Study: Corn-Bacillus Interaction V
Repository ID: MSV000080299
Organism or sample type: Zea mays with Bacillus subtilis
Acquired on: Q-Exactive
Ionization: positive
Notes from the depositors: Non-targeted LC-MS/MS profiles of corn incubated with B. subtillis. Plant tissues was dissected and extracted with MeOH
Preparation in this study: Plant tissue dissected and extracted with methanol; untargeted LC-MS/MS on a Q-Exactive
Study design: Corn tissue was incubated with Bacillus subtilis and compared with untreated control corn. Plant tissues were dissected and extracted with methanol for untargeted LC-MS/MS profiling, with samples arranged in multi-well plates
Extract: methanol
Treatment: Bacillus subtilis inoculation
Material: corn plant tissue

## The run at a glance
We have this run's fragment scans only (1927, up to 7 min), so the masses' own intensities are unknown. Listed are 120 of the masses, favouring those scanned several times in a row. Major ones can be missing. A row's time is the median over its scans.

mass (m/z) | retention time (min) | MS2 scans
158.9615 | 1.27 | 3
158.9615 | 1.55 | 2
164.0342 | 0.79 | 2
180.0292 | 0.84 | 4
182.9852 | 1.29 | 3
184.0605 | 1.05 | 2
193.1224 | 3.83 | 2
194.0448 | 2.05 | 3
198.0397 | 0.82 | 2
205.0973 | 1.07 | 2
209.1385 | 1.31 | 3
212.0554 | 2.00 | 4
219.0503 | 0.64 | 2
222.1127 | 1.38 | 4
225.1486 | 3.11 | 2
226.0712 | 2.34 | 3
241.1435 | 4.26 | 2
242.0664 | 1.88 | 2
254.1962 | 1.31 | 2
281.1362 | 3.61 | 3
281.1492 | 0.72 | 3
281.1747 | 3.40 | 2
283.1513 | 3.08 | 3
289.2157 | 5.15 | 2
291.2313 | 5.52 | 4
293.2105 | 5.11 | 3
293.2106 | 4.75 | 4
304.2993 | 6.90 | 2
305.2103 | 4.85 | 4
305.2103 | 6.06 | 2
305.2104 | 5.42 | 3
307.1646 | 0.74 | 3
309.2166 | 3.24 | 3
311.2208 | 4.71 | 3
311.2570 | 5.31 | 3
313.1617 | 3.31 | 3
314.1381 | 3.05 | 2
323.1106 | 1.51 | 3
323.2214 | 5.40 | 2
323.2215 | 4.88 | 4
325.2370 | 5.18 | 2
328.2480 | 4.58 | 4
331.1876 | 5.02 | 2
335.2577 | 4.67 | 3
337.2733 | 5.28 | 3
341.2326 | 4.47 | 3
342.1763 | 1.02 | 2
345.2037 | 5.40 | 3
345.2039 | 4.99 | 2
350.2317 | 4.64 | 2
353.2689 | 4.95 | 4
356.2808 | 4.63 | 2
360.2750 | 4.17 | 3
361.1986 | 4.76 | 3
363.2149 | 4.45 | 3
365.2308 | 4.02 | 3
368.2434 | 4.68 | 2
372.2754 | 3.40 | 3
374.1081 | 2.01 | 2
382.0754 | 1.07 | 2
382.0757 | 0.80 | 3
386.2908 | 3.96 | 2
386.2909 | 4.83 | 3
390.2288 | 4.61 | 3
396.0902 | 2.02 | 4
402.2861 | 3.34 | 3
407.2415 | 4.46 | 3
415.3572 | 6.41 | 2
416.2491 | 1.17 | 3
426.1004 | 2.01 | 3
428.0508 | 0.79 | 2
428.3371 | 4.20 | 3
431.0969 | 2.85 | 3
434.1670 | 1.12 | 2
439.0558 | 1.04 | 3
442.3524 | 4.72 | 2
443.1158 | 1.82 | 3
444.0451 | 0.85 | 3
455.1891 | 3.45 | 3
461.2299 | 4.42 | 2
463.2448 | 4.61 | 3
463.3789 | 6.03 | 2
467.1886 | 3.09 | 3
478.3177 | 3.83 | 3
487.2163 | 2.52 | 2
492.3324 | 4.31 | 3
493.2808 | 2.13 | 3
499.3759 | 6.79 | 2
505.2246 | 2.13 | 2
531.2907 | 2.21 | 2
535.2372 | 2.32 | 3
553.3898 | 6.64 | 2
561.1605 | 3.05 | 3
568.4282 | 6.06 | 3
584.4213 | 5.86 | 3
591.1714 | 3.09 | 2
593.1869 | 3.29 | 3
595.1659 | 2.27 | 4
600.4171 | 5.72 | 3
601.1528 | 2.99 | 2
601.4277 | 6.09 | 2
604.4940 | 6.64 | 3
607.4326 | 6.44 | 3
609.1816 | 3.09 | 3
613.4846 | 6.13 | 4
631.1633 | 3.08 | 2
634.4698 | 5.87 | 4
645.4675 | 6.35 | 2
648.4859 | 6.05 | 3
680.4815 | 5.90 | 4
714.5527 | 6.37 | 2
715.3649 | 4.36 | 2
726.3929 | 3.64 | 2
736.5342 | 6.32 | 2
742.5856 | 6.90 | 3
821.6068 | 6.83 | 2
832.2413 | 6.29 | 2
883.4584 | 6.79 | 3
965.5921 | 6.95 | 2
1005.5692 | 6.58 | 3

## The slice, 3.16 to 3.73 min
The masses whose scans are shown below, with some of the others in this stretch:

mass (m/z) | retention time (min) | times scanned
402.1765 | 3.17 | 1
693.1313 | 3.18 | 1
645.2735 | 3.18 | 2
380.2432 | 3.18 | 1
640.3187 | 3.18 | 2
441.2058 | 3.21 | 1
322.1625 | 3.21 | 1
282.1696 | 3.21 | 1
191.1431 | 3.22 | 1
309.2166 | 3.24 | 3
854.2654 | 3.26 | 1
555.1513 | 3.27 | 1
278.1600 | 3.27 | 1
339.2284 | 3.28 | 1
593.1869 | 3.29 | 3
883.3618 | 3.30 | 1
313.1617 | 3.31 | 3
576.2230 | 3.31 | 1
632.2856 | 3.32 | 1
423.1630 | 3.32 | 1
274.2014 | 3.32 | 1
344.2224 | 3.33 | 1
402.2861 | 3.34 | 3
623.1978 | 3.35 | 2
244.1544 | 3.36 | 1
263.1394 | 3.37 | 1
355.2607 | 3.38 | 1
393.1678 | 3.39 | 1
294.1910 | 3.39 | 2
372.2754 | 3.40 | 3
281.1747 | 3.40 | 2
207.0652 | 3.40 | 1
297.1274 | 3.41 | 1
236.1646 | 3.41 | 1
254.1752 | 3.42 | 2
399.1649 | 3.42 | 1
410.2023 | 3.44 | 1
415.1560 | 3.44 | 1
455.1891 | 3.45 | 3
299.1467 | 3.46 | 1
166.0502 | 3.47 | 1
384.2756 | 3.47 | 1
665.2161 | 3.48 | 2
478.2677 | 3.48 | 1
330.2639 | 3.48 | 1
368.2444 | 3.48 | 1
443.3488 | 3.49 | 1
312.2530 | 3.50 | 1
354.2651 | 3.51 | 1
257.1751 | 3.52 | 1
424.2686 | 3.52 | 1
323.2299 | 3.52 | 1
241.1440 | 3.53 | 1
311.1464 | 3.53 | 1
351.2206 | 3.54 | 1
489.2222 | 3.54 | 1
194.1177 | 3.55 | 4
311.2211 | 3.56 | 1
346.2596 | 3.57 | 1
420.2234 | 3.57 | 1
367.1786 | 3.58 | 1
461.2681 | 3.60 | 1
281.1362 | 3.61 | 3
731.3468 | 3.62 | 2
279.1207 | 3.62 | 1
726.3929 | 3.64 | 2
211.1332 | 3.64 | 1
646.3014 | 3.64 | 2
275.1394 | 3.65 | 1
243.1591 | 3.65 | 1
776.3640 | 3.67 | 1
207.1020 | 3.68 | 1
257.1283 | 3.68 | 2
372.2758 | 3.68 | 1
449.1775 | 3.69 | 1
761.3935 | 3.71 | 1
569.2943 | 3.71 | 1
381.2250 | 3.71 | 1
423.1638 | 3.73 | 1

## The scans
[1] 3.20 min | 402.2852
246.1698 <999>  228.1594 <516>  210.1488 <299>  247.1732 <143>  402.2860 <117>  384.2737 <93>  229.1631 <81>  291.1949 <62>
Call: Formula candidates: C21H40NO6+ 0.91. Top candidate: [M+H]+ of C21H39NO6. Assuming C21H40NO6+: assigned ions: 384.2737 C21H38NO5+, 291.1949 C18H27O3+, 246.1698 C12H24NO4+, 228.1594 C12H22NO3+, 210.1488 C12H20NO2+. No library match.

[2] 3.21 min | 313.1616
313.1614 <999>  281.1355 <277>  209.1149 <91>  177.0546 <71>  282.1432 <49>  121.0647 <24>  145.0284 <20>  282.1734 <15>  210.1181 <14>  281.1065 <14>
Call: Best ion formula, uncertain: C14H26NaO6+. Confidence 0.68.
Peaks:
  121.0647 C8H9O+
  209.1149 C10H18NaO3+
  281.1355 C13H22NaO5+ loss of CH4O
  313.1614 C14H26NaO6+ (precursor)

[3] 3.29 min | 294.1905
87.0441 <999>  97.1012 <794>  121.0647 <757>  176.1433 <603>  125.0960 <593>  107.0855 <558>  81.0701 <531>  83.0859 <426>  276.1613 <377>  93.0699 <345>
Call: Best ion formula, uncertain: C13H28NO6+. Confidence 0.66.
Peaks:
  81.0701 C6H9+
  83.0859 C6H11+
  87.0441 C4H7O2+
  93.0699 C7H9+
  97.1012 C7H13+
  107.0855 C8H11+
  121.0647 C8H9O+
  125.0960 C8H13O+
  176.1433 C12H18N+

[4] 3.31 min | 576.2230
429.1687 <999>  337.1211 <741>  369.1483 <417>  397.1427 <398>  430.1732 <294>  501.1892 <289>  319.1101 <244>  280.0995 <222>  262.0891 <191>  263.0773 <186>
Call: Mass differences fit C2H5NO2 to 501.1892. No confident formula. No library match.

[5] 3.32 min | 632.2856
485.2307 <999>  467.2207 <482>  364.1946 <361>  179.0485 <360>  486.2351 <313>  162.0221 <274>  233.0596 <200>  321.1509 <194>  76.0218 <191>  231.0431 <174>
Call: Ion C28H46N3O11S+, likely [M+H]+ of C28H45N3O11S; structure open. Confidence 0.79. Class: Carboxylic acids and derivatives. A better scan would help confirm this.
Peaks:
  76.0218 C2H6NS+
  162.0221 C5H8NO3S+
  321.1509 C18H25O3S+
  467.2207 C23H35N2O6S+

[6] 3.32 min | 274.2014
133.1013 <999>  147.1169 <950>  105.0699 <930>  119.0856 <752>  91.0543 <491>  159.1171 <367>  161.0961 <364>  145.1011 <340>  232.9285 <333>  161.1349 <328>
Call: Ion C14H28NO4+, likely [M+NH4]+ of C14H24O4; structure open. Confidence 0.76.
Peaks:
  91.0543 C7H7+
  105.0699 C8H9+
  119.0856 C9H11+
  145.1011 C11H13+
  147.1169 C11H15+
  159.1171 C12H15+
  161.0961 C11H13O+

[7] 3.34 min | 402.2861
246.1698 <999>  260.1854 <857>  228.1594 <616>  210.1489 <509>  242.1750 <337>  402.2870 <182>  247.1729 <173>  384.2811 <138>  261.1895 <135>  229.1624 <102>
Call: Formula candidates: C21H40NO6+ 0.31. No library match.

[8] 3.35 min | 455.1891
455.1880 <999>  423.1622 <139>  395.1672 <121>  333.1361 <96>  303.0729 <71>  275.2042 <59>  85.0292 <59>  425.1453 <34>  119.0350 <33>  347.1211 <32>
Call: Best ion formula, uncertain: C20H32NaO10+. A better scan would help confirm this. Confidence 0.57.
Peaks:
  85.0292 C4H5O2+
  303.0729 C12H15O9+
  395.1672 C18H28NaO8+ loss of C2H4O2
  423.1622 C19H28NaO9+ loss of CH4O
  455.1880 C20H32NaO10+ (precursor)

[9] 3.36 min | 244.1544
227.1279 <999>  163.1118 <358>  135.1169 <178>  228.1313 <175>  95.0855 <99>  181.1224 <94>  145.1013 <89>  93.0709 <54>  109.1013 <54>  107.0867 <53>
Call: Composition C12H22NO4+; not identified further. Confidence 1.00.
Peaks:
  95.0855 C7H11+
  109.1013 C8H13+
  135.1169 C10H15+
  145.1013 C11H13+
  163.1118 C11H15O+
  181.1224 C11H17O2+ loss of CH5NO2
  227.1279 C12H19O4+ loss of NH3

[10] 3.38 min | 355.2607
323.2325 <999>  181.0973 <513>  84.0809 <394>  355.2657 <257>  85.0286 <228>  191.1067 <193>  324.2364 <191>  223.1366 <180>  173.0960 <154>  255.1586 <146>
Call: Fragments with one fitting formula: 85.0286 C4H5O2+, 84.0809 C5H10N+. No confident formula. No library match.

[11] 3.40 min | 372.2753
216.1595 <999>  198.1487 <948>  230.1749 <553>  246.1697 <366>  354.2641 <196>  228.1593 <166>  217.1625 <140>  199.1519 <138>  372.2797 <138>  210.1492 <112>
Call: Level 4: C20H37NO5 | [M+H]+.
Peaks:
  198.1487 C11H20NO2+
  210.1492 C12H20NO2+
  216.1595 C11H22NO3+
  228.1593 C12H22NO3+
  230.1749 C12H24NO3+
  246.1697 C12H24NO4+
  354.2641 C20H36NO4+ loss of H2O

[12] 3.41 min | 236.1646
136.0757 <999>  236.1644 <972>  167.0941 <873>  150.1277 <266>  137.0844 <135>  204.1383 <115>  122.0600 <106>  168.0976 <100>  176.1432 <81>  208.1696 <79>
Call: Composition C14H22NO2+; not identified further. Confidence 0.99.
Peaks:
  122.0600 C7H8NO+
  136.0757 C8H10NO+
  137.0844 C8H11NO+•
  150.1277 C10H16N+ loss of C4H6O2
  167.0941 C9H13NO2+•
  176.1432 C12H18N+ loss of C2H4O2
  204.1383 C13H18NO+ loss of CH4O
  208.1696 C13H22NO+ loss of CO
  236.1644 C14H22NO2+ (precursor)

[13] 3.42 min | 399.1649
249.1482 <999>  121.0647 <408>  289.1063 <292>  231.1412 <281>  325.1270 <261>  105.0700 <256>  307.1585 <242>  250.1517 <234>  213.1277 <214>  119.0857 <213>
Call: Best ion formula, uncertain: C19H27O9+. Confidence 0.59.
Peaks:
  105.0700 C8H9+
  119.0857 C9H11+
  121.0647 C8H9O+
  213.1277 C15H17O+
  249.1482 C15H21O3+
  289.1063 C16H17O5+
  325.1270 C16H21O7+ loss of C3H6O2

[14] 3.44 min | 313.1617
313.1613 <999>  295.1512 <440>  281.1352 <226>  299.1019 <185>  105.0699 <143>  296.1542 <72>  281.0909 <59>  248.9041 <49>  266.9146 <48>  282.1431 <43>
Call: Ion C14H26NaO6+, likely [M+Na]+ of C14H26O6; structure open. Confidence 0.75.
Peaks:
  105.0699 C8H9+
  281.1352 C13H22NaO5+ loss of CH4O
  295.1512 C14H24NaO5+ loss of H2O
  313.1613 C14H26NaO6+ (precursor)

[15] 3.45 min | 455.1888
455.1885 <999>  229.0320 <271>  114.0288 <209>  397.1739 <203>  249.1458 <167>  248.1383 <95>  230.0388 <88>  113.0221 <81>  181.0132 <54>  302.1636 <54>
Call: No confident formula. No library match.

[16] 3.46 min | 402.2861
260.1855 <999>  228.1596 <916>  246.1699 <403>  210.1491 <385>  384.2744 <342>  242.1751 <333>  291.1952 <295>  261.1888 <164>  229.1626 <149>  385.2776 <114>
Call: Mass differences fit H2O to 384.2744. Formula candidates: C21H40NO6+ 0.85. Top candidate: [M+H]+ of C21H39NO6. Assuming C21H40NO6+: assigned product ions: 384.2744 C21H38NO5+, 291.1952 C18H27O3+, 260.1855 C13H26NO4+, 246.1699 C12H24NO4+, 242.1751 C13H24NO3+, 228.1596 C12H22NO3+, 210.1491 C12H20NO2+. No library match.

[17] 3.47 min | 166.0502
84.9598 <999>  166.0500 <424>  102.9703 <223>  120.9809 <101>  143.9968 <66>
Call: Likely calcium adduct ion: CaC2H12N3O3+. Confidence 0.59.

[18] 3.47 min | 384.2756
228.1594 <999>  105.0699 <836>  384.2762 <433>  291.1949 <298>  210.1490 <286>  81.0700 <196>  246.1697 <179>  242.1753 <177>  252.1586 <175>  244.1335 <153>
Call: Composition C21H38NO5+; not identified further. Confidence 0.99.
Peaks:
  81.0700 C6H9+
  105.0699 C8H9+
  210.1490 C12H20NO2+
  228.1594 C12H22NO3+
  242.1753 C13H24NO3+
  246.1697 C12H24NO4+
  252.1586 C14H22NO3+
  291.1949 C18H27O3+
  384.2762 C21H38NO5+ (precursor)

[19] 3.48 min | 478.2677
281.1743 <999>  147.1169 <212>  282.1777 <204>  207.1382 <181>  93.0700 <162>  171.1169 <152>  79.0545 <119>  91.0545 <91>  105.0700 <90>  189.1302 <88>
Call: Ion C22H40NO10+, likely [M+NH4]+ of C22H36O10; structure open. Confidence 0.97.
Peaks:
  79.0545 C6H7+
  91.0545 C7H7+
  93.0700 C7H9+
  105.0700 C8H9+
  147.1169 C11H15+
  171.1169 C13H15+
  207.1382 C13H19O2+
  281.1743 C16H25O4+

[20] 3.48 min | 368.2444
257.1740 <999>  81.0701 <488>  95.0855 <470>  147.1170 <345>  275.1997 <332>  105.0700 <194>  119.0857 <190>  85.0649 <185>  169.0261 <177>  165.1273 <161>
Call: Fragments with one fitting formula: 147.1170 C11H15+, 119.0857 C9H11+, 105.0700 C8H9+, 95.0855 C7H11+, 85.0649 C5H9O+, 81.0701 C6H9+. Formula candidates: C20H34NO5+ 0.43. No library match.

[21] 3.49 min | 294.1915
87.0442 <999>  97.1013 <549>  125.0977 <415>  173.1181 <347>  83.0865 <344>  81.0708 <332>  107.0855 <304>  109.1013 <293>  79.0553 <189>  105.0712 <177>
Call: Best ion formula, uncertain: C13H28NO6+. Confidence 0.66.
Peaks:
  81.0708 C6H9+
  87.0442 C4H7O2+
  97.1013 C7H13+
  107.0855 C8H11+
  109.1013 C8H13+
  173.1181 C9H17O3+

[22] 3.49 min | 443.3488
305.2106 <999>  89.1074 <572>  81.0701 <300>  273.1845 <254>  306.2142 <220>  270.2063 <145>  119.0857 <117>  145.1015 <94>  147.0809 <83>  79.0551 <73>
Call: Fragments with one fitting formula: 145.1015 C11H13+, 119.0857 C9H11+, 89.1074 C4H13N2+, 81.0701 C6H9+, 79.0551 C6H7+. No confident formula. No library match.

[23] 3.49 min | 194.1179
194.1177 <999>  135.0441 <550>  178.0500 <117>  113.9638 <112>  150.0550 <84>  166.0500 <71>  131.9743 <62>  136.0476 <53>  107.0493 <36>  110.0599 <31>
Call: Ion C11H16NO2+, likely [M+H]+ of C11H15NO2; structure open. Confidence 0.73.
Peaks:
  107.0493 C7H7O+ loss of C4H9NO
  110.0599 C6H8NO+ loss of C5H8O
  135.0441 C8H7O2+ loss of C3H9N
  150.0550 C8H8NO2+ loss of C3H8
  194.1177 C11H16NO2+ (precursor)

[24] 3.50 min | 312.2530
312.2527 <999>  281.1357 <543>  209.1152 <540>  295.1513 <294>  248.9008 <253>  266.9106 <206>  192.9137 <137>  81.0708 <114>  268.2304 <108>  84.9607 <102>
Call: Composition C18H34NO3+; not identified further. This ion alone may not settle the call. Much of the strong signal is not assigned to this ion.

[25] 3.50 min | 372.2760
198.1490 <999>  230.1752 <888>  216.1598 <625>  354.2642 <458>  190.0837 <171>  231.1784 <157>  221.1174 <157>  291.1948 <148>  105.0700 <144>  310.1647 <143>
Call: Best ion formula, uncertain: C20H38NO5+. Confidence 0.68.
Peaks:
  105.0700 C8H9+
  198.1490 C11H20NO2+
  216.1598 C11H22NO3+
  230.1752 C12H24NO3+
  291.1948 C18H27O3+
  354.2642 C20H36NO4+ loss of H2O

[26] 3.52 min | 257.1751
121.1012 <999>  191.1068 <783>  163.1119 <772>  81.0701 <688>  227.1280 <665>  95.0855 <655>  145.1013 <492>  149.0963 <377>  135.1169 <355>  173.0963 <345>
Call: Composition C14H25O4+; not identified further. Confidence 0.99.
Peaks:
  81.0701 C6H9+
  95.0855 C7H11+
  135.1169 C10H15+
  145.1013 C11H13+
  163.1119 C11H15O+
  173.0963 C12H13O+
  191.1068 C12H15O2+
  227.1280 C12H19O4+ loss of C2H6

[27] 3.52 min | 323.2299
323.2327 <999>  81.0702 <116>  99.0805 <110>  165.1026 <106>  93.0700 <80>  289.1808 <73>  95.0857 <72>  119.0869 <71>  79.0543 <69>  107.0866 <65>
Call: Fragments with one fitting formula: 95.0857 C7H11+, 93.0700 C7H9+, 81.0702 C6H9+, 79.0543 C6H7+. No confident formula. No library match.

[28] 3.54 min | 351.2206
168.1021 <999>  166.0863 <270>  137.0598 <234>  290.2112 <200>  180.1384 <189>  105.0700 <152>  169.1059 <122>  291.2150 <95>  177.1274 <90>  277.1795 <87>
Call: Fragments with one fitting formula: 105.0700 C8H9+. No confident formula. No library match.

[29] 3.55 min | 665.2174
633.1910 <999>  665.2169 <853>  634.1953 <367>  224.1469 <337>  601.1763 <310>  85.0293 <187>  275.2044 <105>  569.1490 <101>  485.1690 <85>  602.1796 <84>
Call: Mass differences fit CH4O to 633.1910. Fragments with one fitting formula: 85.0293 C4H5O2+. No confident formula. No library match.

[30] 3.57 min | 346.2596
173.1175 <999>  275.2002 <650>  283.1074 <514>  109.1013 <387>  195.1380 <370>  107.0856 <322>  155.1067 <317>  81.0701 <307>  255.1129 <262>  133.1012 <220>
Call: Ion C18H36NO5+, likely [M+NH4]+ of C18H32O5; structure open. Confidence 0.96. Class: Fatty Acyls.
Peaks:
  81.0701 C6H9+
  107.0856 C8H11+
  109.1013 C8H13+
  155.1067 C9H15O2+
  173.1175 C9H17O3+
  275.2002 C18H27O2+

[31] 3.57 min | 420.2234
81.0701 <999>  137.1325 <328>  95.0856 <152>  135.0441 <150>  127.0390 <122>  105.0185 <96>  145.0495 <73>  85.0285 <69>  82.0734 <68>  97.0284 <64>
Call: Ion C19H34NO9+, likely [M+NH4]+ of C19H30O9; structure open. Confidence 0.97.
Peaks:
  81.0701 C6H9+
  85.0285 C4H5O2+
  95.0856 C7H11+
  97.0284 C5H5O2+
  105.0185 C3H5O4+
  127.0390 C6H7O3+
  135.0441 C8H7O2+
  137.1325 C10H17+
  145.0495 C6H9O4+
Chance of each structure for C19H30O9 [M+NH4]+:
  C=CC(C)(CCC=C(C)C)OC1OC(COC(=O)CC(=O)O)C(O)C(O)C1O 0.44
  CC(C)=CCCC(C)=CCOC1OC(COC(=O)CC(=O)O)C(O)C(O)C1O 0.33
  none of these 0.23

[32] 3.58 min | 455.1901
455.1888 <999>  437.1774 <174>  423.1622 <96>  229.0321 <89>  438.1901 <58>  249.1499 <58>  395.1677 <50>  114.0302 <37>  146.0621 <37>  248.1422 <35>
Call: Mass differences fit CH4O to 423.1622, C2H4O2 to 395.1677. Formula candidates: C24H25F2N4O3+ 0.25; C21H28N4NaO6+ 0.18. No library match.

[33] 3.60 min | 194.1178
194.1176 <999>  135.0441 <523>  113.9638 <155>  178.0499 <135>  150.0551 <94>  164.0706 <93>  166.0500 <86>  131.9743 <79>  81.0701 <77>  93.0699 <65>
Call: Ion C11H16NO2+, likely [M+H]+ of C11H15NO2; structure open. Confidence 0.71.
Peaks:
  81.0701 C6H9+
  93.0699 C7H9+
  135.0441 C8H7O2+ loss of C3H9N
  150.0551 C8H8NO2+ loss of C3H8
  164.0706 C9H10NO2+ loss of C2H6
  194.1176 C11H16NO2+ (precursor)

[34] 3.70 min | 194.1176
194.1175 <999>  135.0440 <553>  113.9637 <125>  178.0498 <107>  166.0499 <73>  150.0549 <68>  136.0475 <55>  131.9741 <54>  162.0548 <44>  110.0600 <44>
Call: Ion C11H16NO2+, likely [M+H]+ of C11H15NO2; structure open. Confidence 0.73.
Peaks:
  110.0600 C6H8NO+ loss of C5H8O
  135.0440 C8H7O2+ loss of C3H9N
  150.0549 C8H8NO2+ loss of C3H8
  194.1175 C11H16NO2+ (precursor)

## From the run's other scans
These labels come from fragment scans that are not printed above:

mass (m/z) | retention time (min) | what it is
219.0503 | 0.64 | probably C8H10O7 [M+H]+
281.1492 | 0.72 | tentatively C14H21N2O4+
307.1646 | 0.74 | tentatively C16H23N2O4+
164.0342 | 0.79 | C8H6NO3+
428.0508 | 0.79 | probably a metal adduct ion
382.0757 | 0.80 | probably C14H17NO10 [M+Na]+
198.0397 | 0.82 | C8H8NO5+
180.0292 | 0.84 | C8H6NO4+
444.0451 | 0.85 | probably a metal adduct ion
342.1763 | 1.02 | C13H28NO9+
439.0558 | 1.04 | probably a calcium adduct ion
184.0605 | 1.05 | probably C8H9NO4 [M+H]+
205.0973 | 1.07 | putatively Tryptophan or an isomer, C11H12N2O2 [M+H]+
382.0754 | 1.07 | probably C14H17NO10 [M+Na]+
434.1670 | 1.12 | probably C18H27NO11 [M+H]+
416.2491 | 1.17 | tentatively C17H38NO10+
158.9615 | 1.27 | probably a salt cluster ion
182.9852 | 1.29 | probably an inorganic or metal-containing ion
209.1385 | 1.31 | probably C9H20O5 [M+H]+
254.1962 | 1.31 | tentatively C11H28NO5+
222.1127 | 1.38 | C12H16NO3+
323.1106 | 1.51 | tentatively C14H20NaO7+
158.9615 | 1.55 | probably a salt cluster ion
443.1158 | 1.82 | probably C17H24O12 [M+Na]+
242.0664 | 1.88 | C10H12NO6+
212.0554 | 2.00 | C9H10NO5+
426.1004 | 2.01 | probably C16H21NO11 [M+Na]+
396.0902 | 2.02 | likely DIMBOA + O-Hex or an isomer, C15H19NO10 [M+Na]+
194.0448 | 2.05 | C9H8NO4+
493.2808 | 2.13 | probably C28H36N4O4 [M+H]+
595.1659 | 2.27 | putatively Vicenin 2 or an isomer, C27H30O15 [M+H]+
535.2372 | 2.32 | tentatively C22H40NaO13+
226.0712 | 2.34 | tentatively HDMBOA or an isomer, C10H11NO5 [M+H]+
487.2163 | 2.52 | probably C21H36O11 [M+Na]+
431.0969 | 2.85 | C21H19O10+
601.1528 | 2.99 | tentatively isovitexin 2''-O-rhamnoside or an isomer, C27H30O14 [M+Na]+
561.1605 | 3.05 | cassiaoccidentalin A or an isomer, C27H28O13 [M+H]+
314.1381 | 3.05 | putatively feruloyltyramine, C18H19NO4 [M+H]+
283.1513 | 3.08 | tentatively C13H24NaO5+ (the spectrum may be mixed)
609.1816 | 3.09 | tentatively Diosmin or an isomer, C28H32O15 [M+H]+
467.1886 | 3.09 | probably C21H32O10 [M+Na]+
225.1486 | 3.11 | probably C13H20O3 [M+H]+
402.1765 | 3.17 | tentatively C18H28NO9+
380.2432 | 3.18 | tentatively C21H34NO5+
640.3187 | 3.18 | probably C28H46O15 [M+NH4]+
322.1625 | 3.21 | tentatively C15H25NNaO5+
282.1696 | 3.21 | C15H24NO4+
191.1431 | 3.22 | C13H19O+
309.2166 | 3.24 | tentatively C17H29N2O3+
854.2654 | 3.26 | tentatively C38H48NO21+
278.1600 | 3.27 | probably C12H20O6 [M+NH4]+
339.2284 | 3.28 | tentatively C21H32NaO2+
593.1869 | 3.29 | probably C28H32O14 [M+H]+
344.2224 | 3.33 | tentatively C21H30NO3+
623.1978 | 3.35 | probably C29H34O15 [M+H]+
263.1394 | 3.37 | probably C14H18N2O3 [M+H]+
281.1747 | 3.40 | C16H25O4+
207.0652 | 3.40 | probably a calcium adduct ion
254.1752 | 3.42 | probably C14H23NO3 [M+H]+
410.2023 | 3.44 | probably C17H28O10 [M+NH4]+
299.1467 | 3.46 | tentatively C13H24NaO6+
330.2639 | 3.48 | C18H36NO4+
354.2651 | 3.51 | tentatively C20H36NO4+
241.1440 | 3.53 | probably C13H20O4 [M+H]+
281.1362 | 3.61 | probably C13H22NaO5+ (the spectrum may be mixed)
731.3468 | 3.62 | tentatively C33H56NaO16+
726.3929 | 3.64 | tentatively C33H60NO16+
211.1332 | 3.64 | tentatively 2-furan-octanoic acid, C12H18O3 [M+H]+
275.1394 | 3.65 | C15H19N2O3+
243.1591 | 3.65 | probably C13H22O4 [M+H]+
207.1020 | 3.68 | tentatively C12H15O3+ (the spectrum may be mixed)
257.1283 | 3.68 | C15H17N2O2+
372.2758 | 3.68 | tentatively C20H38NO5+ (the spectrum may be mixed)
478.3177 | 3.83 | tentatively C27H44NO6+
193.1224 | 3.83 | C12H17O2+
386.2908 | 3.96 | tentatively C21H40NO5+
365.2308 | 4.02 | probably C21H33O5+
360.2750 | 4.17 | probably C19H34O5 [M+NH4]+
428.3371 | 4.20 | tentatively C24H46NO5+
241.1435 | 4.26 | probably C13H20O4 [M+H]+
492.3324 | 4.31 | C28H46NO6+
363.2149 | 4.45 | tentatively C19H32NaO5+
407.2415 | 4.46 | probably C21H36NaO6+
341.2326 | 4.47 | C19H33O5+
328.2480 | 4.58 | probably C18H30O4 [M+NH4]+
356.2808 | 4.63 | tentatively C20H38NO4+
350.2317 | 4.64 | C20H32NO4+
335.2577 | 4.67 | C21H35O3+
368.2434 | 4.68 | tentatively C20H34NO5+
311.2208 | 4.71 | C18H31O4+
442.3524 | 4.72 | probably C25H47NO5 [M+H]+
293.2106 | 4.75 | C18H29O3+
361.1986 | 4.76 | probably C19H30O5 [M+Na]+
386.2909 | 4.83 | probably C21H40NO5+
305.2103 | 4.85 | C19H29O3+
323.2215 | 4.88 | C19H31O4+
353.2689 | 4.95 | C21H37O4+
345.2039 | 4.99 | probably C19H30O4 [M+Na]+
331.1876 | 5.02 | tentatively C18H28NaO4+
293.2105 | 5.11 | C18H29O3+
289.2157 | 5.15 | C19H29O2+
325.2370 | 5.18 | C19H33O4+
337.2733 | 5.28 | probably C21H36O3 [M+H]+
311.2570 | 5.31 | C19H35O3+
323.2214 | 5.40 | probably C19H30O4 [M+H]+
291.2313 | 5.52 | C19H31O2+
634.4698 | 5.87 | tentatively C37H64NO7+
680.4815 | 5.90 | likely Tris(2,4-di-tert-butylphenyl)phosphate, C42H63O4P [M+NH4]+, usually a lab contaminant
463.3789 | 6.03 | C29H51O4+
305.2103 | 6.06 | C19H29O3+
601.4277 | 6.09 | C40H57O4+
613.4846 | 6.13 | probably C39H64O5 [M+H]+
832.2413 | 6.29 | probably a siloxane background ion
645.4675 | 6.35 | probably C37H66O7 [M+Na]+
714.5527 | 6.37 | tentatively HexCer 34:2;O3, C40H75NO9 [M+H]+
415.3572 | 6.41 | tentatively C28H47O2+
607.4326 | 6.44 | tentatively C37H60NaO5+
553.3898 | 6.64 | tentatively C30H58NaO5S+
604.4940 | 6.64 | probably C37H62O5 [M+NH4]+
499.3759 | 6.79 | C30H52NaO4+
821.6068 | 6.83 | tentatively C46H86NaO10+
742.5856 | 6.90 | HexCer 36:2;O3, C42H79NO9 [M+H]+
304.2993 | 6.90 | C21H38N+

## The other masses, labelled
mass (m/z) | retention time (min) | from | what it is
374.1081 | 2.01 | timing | probably [M+H]+ of the molecule that gives 396.0902 (likely DIMBOA + O-Hex or an isomer)
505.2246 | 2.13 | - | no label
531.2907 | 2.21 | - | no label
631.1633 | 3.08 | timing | probably [M+Na]+ of the molecule that gives 609.1816 (tentatively Diosmin or an isomer)
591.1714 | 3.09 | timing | probably [M+H-H2O]+ of the molecule that gives 609.1816 (tentatively Diosmin or an isomer)
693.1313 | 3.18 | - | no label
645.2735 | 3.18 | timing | probably [M+Na]+ of the molecule that gives 640.3187 (C28H46O15)
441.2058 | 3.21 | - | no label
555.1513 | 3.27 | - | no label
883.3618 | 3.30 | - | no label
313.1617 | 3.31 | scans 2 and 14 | probably C14H26O6 [M+Na]+
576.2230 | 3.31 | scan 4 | no label
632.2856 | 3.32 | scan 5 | probably C28H45N3O11S [M+H]+
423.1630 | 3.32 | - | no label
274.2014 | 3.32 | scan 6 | probably C14H24O4 [M+NH4]+
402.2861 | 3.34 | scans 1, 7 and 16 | no label
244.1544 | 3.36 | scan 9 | C12H22NO4+
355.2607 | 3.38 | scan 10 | no label
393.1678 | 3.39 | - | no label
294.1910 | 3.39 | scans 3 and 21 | tentatively C13H28NO6+
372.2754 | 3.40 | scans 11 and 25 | probably C20H37NO5 [M+H]+
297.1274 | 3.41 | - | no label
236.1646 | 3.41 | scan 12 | C14H22NO2+
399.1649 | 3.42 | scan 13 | tentatively C19H27O9+
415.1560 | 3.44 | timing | probably [M+Na]+ of the molecule that gives 410.2023 (C17H28O10)
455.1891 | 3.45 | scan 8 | tentatively C20H32NaO10+
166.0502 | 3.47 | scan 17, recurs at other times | probably a calcium adduct ion (perhaps background, or a peak's tail)
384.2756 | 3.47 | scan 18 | C21H38NO5+
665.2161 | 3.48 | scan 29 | no label
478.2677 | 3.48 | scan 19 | probably C22H36O10 [M+NH4]+
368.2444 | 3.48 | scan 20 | no label
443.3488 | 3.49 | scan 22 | no label
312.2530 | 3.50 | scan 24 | probably C18H34NO3+ (the spectrum may be mixed)
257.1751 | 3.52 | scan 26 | C14H25O4+
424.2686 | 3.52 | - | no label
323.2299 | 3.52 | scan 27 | no label
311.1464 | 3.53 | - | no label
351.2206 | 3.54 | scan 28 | no label
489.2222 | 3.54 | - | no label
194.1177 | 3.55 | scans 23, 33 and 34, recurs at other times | probably C11H15NO2 [M+H]+ (perhaps background, or a peak's tail)
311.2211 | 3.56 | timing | probably [M+H-H2O]+ of the molecule that gives 346.2596 (C18H32O5)
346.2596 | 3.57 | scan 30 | probably C18H32O5 [M+NH4]+
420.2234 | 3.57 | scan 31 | probably C19H30O9 [M+NH4]+
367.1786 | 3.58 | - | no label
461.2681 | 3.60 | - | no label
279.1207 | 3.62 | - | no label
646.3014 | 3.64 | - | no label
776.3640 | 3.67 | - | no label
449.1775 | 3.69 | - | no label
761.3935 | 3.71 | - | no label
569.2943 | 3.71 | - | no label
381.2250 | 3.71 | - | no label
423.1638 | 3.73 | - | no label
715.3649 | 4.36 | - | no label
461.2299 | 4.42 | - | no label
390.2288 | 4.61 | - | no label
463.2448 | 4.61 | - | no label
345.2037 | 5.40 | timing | probably [M+Na]+ of the molecule that gives 323.2214 (C19H30O4)
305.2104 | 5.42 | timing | probably [M+H-H2O]+ of the molecule that gives 323.2214 (C19H30O4)
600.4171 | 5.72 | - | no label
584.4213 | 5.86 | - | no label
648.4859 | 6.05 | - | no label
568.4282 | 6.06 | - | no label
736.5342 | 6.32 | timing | probably [M+Na]+ of the molecule that gives 714.5527 (tentatively HexCer 34:2;O3)
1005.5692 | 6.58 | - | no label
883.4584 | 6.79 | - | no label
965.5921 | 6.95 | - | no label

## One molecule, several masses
- At 2.02 min, 2 masses probably come from one molecule, likely DIMBOA + O-Hex or an isomer (C15H19NO10): 396.0902 [M+Na]+ and 374.1081 [M+H]+.
- At 3.09 min, 3 masses probably come from one molecule, tentatively Diosmin or an isomer (C28H32O15): 609.1816 [M+H]+, 631.1633 [M+Na]+ and 591.1714 [M+H-H2O]+.
- At 3.18 min, 2 masses probably come from one molecule, C28H46O15: 640.3187 [M+NH4]+ and 645.2735 [M+Na]+.
- At 3.44 min, 2 masses probably come from one molecule, C17H28O10: 410.2023 [M+NH4]+ and 415.1560 [M+Na]+.
- At 3.57 min, 2 masses probably come from one molecule, C18H32O5: 346.2596 [M+NH4]+ and 311.2211 [M+H-H2O]+.
- At 5.40 min, 3 masses probably come from one molecule, C19H30O4: 323.2214 [M+H]+, 345.2037 [M+Na]+ and 305.2104 [M+H-H2O]+.
- At 6.37 min, 2 masses probably come from one molecule, tentatively HexCer 34:2;O3 (C40H75NO9): 714.5527 [M+H]+ and 736.5342 [M+Na]+.